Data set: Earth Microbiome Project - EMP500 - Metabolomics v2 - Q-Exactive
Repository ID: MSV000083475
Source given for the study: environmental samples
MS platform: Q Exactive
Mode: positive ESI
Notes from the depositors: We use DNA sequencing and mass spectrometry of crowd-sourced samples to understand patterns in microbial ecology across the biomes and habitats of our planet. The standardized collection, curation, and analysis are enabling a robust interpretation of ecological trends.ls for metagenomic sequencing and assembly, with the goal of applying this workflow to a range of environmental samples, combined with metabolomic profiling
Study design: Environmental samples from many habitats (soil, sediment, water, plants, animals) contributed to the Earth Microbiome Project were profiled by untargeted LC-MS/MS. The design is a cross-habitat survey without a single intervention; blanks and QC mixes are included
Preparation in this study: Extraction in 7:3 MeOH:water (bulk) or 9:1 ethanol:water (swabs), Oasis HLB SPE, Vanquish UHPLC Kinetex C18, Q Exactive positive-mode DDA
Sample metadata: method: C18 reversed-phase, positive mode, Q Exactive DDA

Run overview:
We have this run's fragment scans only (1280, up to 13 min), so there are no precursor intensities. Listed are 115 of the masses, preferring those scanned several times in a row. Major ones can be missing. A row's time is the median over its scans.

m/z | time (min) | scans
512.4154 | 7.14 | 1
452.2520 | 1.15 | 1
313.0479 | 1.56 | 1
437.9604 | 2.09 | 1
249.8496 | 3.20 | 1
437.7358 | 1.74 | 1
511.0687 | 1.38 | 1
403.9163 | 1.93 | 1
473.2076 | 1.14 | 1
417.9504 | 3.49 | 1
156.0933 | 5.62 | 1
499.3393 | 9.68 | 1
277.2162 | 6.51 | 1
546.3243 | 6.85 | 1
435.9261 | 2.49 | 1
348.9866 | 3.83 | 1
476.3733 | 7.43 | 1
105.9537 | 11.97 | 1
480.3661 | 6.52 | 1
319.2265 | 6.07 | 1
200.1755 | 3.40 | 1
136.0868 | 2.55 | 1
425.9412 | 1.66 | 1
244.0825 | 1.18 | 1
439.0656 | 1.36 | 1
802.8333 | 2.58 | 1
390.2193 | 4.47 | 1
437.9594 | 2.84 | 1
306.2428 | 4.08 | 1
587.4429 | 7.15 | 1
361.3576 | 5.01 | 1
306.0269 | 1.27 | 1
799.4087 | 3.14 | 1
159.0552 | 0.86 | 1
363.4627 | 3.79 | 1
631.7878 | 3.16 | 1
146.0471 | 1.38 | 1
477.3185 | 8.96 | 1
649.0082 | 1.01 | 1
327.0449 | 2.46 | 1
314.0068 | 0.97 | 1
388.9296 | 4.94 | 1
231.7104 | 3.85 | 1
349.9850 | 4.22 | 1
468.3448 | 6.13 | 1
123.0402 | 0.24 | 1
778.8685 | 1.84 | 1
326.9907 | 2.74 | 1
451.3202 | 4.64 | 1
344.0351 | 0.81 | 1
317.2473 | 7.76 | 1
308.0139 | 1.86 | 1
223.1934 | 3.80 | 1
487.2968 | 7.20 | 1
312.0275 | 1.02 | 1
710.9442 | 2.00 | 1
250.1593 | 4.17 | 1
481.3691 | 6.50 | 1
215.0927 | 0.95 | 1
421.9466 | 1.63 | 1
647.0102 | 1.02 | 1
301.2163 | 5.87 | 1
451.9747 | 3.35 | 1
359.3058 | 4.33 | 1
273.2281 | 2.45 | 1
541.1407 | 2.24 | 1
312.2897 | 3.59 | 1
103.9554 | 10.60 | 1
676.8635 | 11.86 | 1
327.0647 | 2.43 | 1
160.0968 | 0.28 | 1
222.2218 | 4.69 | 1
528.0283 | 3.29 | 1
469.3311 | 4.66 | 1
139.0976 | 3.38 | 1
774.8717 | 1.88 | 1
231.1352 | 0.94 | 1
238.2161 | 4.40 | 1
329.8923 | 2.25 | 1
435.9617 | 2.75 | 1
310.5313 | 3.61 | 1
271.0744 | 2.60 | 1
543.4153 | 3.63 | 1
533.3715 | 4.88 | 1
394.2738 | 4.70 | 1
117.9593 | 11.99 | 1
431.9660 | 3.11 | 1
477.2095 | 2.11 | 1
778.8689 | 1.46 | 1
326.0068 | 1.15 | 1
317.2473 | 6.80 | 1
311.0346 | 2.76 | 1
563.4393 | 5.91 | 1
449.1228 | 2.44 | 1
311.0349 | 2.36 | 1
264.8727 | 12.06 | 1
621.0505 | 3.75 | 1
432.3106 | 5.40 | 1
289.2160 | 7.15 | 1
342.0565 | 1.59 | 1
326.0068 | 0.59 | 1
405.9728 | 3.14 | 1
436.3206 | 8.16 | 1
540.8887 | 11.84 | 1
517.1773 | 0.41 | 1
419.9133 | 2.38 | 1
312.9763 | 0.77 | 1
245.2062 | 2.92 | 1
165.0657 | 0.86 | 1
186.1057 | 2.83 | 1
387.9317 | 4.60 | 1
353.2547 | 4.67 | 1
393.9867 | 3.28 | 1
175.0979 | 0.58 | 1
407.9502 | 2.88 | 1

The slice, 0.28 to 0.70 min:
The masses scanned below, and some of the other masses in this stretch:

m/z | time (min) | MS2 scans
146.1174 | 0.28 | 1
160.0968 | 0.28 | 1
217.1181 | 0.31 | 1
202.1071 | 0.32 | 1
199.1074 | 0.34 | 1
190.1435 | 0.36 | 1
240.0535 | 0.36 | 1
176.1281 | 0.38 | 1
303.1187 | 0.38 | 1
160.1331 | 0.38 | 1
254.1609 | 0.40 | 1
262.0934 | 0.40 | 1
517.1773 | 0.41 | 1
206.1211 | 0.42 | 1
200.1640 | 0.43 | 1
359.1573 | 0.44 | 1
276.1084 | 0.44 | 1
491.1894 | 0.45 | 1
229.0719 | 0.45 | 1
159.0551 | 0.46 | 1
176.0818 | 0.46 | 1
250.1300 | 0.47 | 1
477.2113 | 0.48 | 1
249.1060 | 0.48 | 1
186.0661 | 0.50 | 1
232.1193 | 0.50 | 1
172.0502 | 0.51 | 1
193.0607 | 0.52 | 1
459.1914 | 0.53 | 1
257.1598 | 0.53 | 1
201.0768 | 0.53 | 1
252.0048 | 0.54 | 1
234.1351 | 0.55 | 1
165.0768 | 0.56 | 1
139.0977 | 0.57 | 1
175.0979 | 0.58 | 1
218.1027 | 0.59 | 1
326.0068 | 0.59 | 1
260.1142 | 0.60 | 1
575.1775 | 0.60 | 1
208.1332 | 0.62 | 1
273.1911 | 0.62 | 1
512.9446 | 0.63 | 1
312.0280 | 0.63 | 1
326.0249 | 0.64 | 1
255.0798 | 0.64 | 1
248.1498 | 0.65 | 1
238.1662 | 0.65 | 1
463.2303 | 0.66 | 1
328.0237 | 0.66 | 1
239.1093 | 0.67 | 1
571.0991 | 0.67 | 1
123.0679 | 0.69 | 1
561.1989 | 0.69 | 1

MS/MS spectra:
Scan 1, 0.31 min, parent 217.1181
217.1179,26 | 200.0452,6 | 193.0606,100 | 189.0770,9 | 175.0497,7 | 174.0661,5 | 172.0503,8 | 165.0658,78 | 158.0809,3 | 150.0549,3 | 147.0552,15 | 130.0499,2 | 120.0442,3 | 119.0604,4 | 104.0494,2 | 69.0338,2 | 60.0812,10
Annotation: The ion is C9H17N2O4+. Another ion of the same compound would help confirm this.
Peaks:
- 60.0812 C3H10N+
- 119.0604 C7H7N2+
- 147.0552 C8H7N2O+
- 165.0658 C8H9N2O2+
- 217.1179 precursor

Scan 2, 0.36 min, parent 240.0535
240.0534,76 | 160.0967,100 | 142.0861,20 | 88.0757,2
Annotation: C7H14NO6S+; most likely C7H13NO6S as [M+H]+. No structure assigned.
Peaks:
- 142.0861 C7H12NO2+ (loss of H2O4S)
- 160.0967 C7H14NO3+ (loss of SO3)
- 240.0534 precursor

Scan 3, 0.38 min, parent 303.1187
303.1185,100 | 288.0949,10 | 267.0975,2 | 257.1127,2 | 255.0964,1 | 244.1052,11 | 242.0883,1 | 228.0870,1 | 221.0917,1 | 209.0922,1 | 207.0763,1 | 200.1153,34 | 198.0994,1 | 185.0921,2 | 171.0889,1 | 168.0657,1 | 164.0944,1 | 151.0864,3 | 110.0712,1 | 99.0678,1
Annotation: C12H19N2O7+; most likely C12H18N2O7 as [M+H]+. No structure assigned.
Peaks:
- 151.0864 C8H11N2O+
- 185.0921 C8H13N2O3+
- 244.1052 C10H16N2O5+•
- 257.1127 C11H17N2O5+ (loss of CH2O2)
- 267.0975 C12H15N2O5+ (loss of 2 H2O)
- 288.0949 C11H16N2O7+•
- 303.1185 precursor
Possible structures for C12H18N2O7 [M+H]+ (probability):
- Mycosporine-2-glycine, COC1=C(NCC(=O)O)CC(O)(CO)CC1=NCC(=O)O 0.35
- CNC1=C(OC)C(=NC(C(=O)O)C(=O)O)CC(O)(CO)C1 (in silico) 0.05
- CCN=C1CC(O)(C(=O)O)C(O)C(NCC(=O)O)=C1OC (in silico) 0.03
- not listed 0.57

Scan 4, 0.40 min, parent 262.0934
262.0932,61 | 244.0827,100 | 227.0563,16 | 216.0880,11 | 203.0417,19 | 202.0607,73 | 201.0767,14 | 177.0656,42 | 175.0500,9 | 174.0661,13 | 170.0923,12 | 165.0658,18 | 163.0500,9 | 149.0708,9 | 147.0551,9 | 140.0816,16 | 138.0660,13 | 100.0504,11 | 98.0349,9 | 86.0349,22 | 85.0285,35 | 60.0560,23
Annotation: The ion is C11H12N5O3+.
Peaks:
- 85.0285 C4H5O2+
- 98.0349 C3H4N3O+
- 100.0504 C3H6N3O+
- 138.0660 C6H8N3O+
- 147.0551 C8H7N2O+
- 149.0708 C8H9N2O+
- 163.0500 C8H7N2O2+ (loss of C3H5N3O)
- 165.0658 C8H9N2O2+ (loss of C3H3N3O)
- 174.0661 C9H8N3O+ (loss of C2H4N2O2)
- 175.0500 C9H7N2O2+ (loss of C2H5N3O)
- 177.0656 C9H9N2O2+ (loss of C2H3N3O)
- 201.0767 C10H9N4O+ (loss of CH3NO2)
- 202.0607 C10H8N3O2+ (loss of CH4N2O)
- 216.0880 C10H10N5O+ (loss of CH2O2)
- 227.0563 C11H7N4O2+ (loss of H2O + NH3)
- 244.0827 C11H10N5O2+ (loss of H2O)
- 262.0932 precursor

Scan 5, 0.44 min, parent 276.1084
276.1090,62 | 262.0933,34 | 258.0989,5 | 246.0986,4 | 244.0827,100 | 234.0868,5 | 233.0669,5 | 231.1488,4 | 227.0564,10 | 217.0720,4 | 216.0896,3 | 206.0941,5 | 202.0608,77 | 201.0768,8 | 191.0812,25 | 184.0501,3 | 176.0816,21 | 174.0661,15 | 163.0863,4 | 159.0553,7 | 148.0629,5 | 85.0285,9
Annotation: C12H14N5O3+; most likely C12H13N5O3 as [M+H]+. No structure assigned.
Peaks:
- 85.0285 C4H5O2+
- 159.0553 C9H7N2O+
- 163.0863 C9H11N2O+
- 174.0661 C9H8N3O+
- 176.0816 C9H10N3O+
- 191.0812 C10H11N2O2+ (loss of C2H3N3O)
- 201.0768 C10H9N4O+ (loss of C2H5NO2)
- 202.0608 C10H8N3O2+ (loss of C2H6N2O)
- 217.0720 C10H9N4O2+ (loss of C2H5NO)
- 227.0564 C11H7N4O2+
- 233.0669 C10H9N4O3+ (loss of C2H5N)
- 234.0868 C11H12N3O3+ (loss of CH2N2)
- 244.0827 C11H10N5O2+ (loss of CH4O)
- 258.0989 C12H12N5O2+ (loss of H2O)
- 262.0933 C11H12N5O3+ (loss of CH2)
- 276.1090 precursor

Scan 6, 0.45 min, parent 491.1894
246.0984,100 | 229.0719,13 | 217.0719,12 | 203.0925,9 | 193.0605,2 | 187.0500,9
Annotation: The ion is C22H23N10O4+.
Peaks:
- 187.0500 C10H7N2O2+
- 203.0925 C10H11N4O+
- 217.0719 C10H9N4O2+
- 229.0719 C11H9N4O2+
- 246.0984 C11H12N5O2+

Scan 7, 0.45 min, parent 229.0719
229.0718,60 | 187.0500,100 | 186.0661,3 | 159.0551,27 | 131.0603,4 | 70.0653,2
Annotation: C11H9N4O2+; most likely C11H8N4O2 as [M+H]+. No structure assigned.
Peaks:
- 159.0551 C9H7N2O+ (loss of C2H2N2O)
- 187.0500 C10H7N2O2+ (loss of CH2N2)
- 229.0718 precursor

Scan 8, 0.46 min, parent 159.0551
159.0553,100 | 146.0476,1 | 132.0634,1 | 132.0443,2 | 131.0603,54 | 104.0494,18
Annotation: The ion is C9H7N2O+.
Peaks:
- 104.0494 C7H6N+ (loss of C2HNO)
- 131.0603 C8H7N2+ (loss of CO)
- 132.0443 C8H6NO+ (loss of HCN)
- 159.0553 precursor

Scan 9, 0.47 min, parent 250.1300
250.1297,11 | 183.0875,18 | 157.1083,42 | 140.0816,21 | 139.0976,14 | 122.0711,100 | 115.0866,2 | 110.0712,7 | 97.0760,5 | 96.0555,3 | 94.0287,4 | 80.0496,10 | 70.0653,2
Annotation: The ion is C11H16N5O2+. Another ion of the same compound would help confirm this.
Peaks:
- 80.0496 C5H6N+
- 94.0287 C5H4NO+
- 97.0760 C5H9N2+
- 110.0712 C5H8N3+
- 122.0711 C6H8N3+
- 139.0976 C6H11N4+
- 140.0816 C6H10N3O+
- 157.1083 C6H13N4O+ (loss of C5H3NO)
- 183.0875 C7H11N4O2+ (loss of C4H5N)
- 250.1297 precursor

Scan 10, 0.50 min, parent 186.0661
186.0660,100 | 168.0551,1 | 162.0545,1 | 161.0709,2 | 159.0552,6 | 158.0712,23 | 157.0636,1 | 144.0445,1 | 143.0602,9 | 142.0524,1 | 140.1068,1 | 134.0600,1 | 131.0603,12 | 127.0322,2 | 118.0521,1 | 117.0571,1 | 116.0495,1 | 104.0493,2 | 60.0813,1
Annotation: The ion is C10H8N3O+.
Peaks:
- 104.0493 C7H6N+ (loss of C3H2N2O)
- 116.0495 C8H6N+ (loss of C2H2N2O)
- 131.0603 C8H7N2+ (loss of C2HNO)
- 143.0602 C9H7N2+ (loss of HNCO)
- 144.0445 C9H6NO+ (loss of CH2N2)
- 158.0712 C9H8N3+ (loss of CO)
- 159.0552 C9H7N2O+ (loss of HCN)
- 168.0551 C10H6N3+ (loss of H2O)
- 186.0660 precursor

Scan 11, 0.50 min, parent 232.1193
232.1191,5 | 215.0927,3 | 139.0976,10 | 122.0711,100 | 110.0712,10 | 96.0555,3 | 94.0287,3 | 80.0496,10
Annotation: The ion is C11H14N5O+.
Peaks:
- 80.0496 C5H6N+
- 110.0712 C5H8N3+
- 122.0711 C6H8N3+
- 139.0976 C6H11N4+ (loss of C5H3NO)
- 232.1191 precursor

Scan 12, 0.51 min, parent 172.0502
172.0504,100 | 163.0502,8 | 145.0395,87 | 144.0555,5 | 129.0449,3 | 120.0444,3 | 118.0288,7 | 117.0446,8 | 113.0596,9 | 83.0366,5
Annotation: The ion is C9H6N3O+.
Peaks:
- 117.0446 C7H5N2+ (loss of C2HNO)
- 118.0288 C7H4NO+ (loss of C2H2N2)
- 144.0555 C8H6N3+ (loss of CO)
- 145.0395 C8H5N2O+ (loss of HCN)
- 172.0504 precursor

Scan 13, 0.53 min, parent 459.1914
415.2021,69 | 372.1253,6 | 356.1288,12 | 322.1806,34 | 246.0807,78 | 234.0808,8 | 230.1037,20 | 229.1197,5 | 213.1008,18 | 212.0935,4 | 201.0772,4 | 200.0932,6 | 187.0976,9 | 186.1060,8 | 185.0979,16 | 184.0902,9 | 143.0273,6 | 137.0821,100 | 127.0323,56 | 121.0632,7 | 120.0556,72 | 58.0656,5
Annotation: Neutral losses: CO2 to 415.2021. By mass alone: 137.0821 C6H9N4+, 120.0556 C6H6N3+.

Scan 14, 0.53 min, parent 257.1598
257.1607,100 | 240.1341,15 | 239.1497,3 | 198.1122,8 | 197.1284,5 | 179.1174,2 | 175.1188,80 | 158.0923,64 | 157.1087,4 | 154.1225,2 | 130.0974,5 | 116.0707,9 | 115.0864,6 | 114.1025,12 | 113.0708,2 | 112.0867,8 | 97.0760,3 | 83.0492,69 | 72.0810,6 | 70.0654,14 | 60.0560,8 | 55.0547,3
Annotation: C11H21N4O3+; most likely C11H20N4O3 as [M+H]+. No structure assigned.
Peaks:
- 55.0547 C4H7+
- 70.0654 C4H8N+
- 72.0810 C4H10N+
- 83.0492 C5H7O+
- 97.0760 C5H9N2+
- 112.0867 C5H10N3+
- 114.1025 C5H12N3+
- 115.0864 C5H11N2O+
- 116.0707 C5H10NO2+
- 130.0974 C5H12N3O+
- 157.1087 C6H13N4O+
- 158.0923 C6H12N3O2+ (loss of C5H9NO)
- 175.1188 C6H15N4O2+ (loss of C5H6O)
- 197.1284 C10H17N2O2+ (loss of CH4N2O)
- 198.1122 C10H16NO3+ (loss of CH5N3)
- 239.1497 C11H19N4O2+ (loss of H2O)
- 240.1341 C11H18N3O3+ (loss of NH3)
- 257.1607 precursor

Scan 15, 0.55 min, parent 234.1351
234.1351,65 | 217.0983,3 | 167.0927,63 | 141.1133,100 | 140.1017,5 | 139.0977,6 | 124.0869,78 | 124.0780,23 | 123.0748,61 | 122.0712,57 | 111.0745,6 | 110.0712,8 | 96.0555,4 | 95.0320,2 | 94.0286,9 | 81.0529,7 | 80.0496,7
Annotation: Best ion formula, uncertain: C11H16N5O+.
Peaks:
- 80.0496 C5H6N+
- 94.0286 C5H4NO+
- 96.0555 C4H6N3+
- 110.0712 C5H8N3+
- 122.0712 C6H8N3+
- 124.0869 C6H10N3+
- 139.0977 C6H11N4+ (loss of C5H5NO)
- 141.1133 C6H13N4+ (loss of C5H3NO)
- 167.0927 C7H11N4O+ (loss of C4H5N)
- 234.1351 precursor
Possible structures for C11H15N5O [M+H]+ (probability):
- Nc1ncc(CCCNC(=O)c2ccc[nH]2)[nH]1 0.35
- not listed 0.65

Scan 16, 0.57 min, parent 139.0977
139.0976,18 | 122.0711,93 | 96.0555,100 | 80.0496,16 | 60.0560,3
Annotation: C6H11N4+; most likely C6H10N4 as [M+H]+. No structure assigned.
Peaks:
- 80.0496 C5H6N+ (loss of CH5N3)
- 96.0555 C4H6N3+ (loss of C2H5N)
- 122.0711 C6H8N3+ (loss of NH3)
- 139.0976 precursor

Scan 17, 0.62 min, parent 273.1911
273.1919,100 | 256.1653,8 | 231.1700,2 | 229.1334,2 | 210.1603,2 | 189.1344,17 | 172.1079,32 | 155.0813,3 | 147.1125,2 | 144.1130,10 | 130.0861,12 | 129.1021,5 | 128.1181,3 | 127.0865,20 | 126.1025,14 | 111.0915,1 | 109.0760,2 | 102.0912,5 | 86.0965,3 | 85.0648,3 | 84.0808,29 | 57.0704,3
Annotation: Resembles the [M+H]+ spectrum of Arg-C5:0 (CCCCC(=O)NC(CCCNC(=N)N)C(=O)O, m/z 259.1765); the precursor differs by +CH2. Formula C12H24N4O3, [M+H]+. Reads as one more CH2 (methylated form or homolog). The formula is firmer than the structure.
Peaks:
- 57.0704 C4H9+
- 84.0808 C5H10N+
- 85.0648 C5H9O+
- 86.0965 C5H12N+
- 102.0912 C5H12NO+
- 109.0760 C6H9N2+
- 111.0915 C6H11N2+
- 126.1025 C6H12N3+
- 127.0865 C6H11N2O+
- 128.1181 C6H14N3+
- 129.1021 C6H13N2O+
- 130.0861 C6H12NO2+
- 144.1130 C6H14N3O+
- 147.1125 C6H15N2O2+
- 155.0813 C7H11N2O2+
- 172.1079 C7H14N3O2+
- 189.1344 C7H17N4O2+ (loss of C5H8O)
- 210.1603 C11H20N3O+ (loss of CH5NO2)
- 256.1653 C12H22N3O3+ (loss of NH3)
- 273.1919 precursor

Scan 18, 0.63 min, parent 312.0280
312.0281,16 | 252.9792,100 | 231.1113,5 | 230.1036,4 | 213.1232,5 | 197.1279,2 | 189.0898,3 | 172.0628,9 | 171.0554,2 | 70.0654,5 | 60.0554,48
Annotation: Formula candidates: C11H10N3O6S+ 0.79. If right, neutral C11H9N3O6S, [M+H]+.

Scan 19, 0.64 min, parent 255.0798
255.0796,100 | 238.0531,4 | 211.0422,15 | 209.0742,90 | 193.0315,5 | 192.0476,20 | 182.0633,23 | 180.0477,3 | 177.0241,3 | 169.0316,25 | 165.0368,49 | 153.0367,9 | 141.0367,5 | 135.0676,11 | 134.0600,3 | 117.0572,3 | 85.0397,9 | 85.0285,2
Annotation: C11H15N2O3S+; most likely C11H14N2O3S as [M+H]+. No structure assigned.
Peaks:
- 85.0397 C3H5N2O+
- 135.0676 C8H9NO+•
- 141.0367 C7H9OS+
- 153.0367 C8H9OS+
- 165.0368 C9H9OS+ (loss of C2H6N2O2)
- 169.0316 C8H9O2S+ (loss of C3H6N2O)
- 182.0633 C9H12NOS+ (loss of C2H3NO2)
- 192.0476 C10H10NOS+ (loss of CH5NO2)
- 193.0315 C10H9O2S+ (loss of CH6N2O)
- 209.0742 C10H13N2OS+ (loss of CH2O2)
- 211.0422 C10H11O3S+ (loss of CH4N2)
- 238.0531 C11H12NO3S+ (loss of NH3)
- 255.0796 precursor
Possible structures for C11H14N2O3S [M+H]+ (probability):
- CSc1cc(CC(N=CN)C(=O)O)ccc1O (in silico) 0.11
- not listed 0.89

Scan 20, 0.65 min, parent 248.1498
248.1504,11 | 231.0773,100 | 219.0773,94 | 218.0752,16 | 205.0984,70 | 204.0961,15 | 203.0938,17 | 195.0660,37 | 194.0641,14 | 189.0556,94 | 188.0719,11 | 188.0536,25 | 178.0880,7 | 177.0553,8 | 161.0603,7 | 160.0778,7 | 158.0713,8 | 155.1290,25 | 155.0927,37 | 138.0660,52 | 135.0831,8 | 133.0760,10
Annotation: By mass alone: 158.0713 C9H8N3+, 155.1290 C7H15N4+, 155.0927 C6H11N4O+, 138.0660 C6H8N3O+, 133.0760 C8H9N2+.

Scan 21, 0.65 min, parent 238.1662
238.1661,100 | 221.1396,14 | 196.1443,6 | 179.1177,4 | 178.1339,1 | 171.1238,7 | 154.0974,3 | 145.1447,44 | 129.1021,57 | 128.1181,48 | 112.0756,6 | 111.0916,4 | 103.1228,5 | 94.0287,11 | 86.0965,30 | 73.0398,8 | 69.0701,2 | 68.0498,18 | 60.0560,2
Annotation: C11H20N5O+; most likely C11H19N5O as [M+H]+. No structure assigned.
Peaks:
- 68.0498 C4H6N+
- 73.0398 C2H5N2O+
- 86.0965 C5H12N+
- 94.0287 C5H4NO+
- 103.1228 C5H15N2+
- 111.0916 C6H11N2+
- 112.0756 C6H10NO+
- 128.1181 C6H14N3+
- 129.1021 C6H13N2O+
- 145.1447 C6H17N4+ (loss of C5H3NO)
- 154.0974 C7H12N3O+ (loss of C4H8N2)
- 171.1238 C7H15N4O+ (loss of C4H5N)
- 179.1177 C10H15N2O+ (loss of CH5N3)
- 196.1443 C10H18N3O+ (loss of CH2N2)
- 238.1661 precursor
Possible structures for C11H19N5O [M+H]+ (probability):
- N=C(N)NCCCCCNC(=O)c1ccc[nH]1 (in silico) 0.20
- not listed 0.80

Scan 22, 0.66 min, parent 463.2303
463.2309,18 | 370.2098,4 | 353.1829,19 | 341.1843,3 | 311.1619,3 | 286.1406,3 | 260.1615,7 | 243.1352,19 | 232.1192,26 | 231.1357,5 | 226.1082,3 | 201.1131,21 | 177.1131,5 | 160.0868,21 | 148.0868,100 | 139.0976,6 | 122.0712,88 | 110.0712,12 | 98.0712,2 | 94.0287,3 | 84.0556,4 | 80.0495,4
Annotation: Tentatively N=c1[nH]cc(C2C(CNC(=O)c3ccc[nH]3)C(CNC(=O)c3ccc[nH]3)C2c2c[nH]c(=N)[nH]2)[nH]1 (C22H26N10O2, [M+H]+).
Peaks:
- 110.0712 C5H8N3+
- 122.0712 C6H8N3+
- 139.0976 C6H11N4+
- 148.0868 C8H10N3+
- 160.0868 C9H10N3+
- 201.1131 C11H13N4+
- 231.1357 C11H15N6+
- 232.1192 C11H14N5O+
- 243.1352 C12H15N6+
- 260.1615 C12H18N7+
- 353.1829 C17H21N8O+
- 370.2098 C17H24N9O+ (loss of C5H3NO)
- 463.2309 precursor
Possible structures for C22H26N10O2 [M+H]+ (probability):
- N=c1[nH]cc(C2C(CNC(=O)c3ccc[nH]3)C(CNC(=O)c3ccc[nH]3)C2c2c[nH]c(=N)[nH]2)[nH]1 0.62
- not listed 0.38

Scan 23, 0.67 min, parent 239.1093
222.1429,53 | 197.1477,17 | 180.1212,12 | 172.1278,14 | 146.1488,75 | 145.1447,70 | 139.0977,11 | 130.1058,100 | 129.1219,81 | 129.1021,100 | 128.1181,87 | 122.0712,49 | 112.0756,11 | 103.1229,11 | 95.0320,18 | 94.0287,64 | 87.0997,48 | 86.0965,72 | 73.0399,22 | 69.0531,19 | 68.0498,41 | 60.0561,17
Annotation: Unassigned.

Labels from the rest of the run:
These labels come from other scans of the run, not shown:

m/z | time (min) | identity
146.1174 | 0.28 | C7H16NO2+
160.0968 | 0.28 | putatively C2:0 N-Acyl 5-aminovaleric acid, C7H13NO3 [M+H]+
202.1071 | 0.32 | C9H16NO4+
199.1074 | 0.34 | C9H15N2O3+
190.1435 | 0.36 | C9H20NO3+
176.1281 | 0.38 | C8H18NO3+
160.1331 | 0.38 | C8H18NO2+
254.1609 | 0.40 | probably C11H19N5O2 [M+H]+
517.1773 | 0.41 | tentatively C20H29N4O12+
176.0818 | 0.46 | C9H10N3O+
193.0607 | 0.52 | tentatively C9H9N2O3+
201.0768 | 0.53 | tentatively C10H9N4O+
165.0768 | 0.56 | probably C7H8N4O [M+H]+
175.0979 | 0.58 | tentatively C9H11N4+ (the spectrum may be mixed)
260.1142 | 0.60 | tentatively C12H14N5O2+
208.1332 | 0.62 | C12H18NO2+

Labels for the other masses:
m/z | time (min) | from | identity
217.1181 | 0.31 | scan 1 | probably C9H17N2O4+
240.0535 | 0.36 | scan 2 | probably C7H13NO6S [M+H]+
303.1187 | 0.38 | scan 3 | probably C12H18N2O7 [M+H]+
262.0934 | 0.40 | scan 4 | C11H12N5O3+
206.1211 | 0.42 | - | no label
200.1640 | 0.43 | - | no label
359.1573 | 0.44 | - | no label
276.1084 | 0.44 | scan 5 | probably C12H13N5O3 [M+H]+
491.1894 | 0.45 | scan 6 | C22H23N10O4+
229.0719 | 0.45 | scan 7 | probably C11H8N4O2 [M+H]+
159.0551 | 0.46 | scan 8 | C9H7N2O+
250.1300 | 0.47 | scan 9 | probably C11H16N5O2+
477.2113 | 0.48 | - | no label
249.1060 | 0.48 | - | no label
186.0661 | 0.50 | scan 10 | C10H8N3O+
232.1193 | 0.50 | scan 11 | C11H14N5O+
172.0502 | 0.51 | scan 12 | C9H6N3O+
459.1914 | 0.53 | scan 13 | no label
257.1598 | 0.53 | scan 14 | probably C11H20N4O3 [M+H]+
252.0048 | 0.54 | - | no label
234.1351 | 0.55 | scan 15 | tentatively C11H16N5O+
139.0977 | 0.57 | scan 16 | probably C6H10N4 [M+H]+
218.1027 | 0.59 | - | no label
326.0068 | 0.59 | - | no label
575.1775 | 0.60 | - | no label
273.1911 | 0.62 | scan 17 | probably C12H24N4O3 [M+H]+
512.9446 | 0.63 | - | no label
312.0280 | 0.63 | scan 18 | no label
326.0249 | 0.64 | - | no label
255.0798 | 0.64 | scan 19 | probably C11H14N2O3S [M+H]+
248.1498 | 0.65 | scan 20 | no label
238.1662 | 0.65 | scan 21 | probably C11H19N5O [M+H]+
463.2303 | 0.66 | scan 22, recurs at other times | tentatively N=c1[nH]cc(C2C(CNC(=O)c3ccc[nH]3)C(CNC(=O)c3ccc[nH]3)C2c2c[nH]c(=N)[nH]2)[nH]1, C22H26N10O2 [M+H]+ (perhaps background, or a peak's tail)
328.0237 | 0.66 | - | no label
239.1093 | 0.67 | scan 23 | no label
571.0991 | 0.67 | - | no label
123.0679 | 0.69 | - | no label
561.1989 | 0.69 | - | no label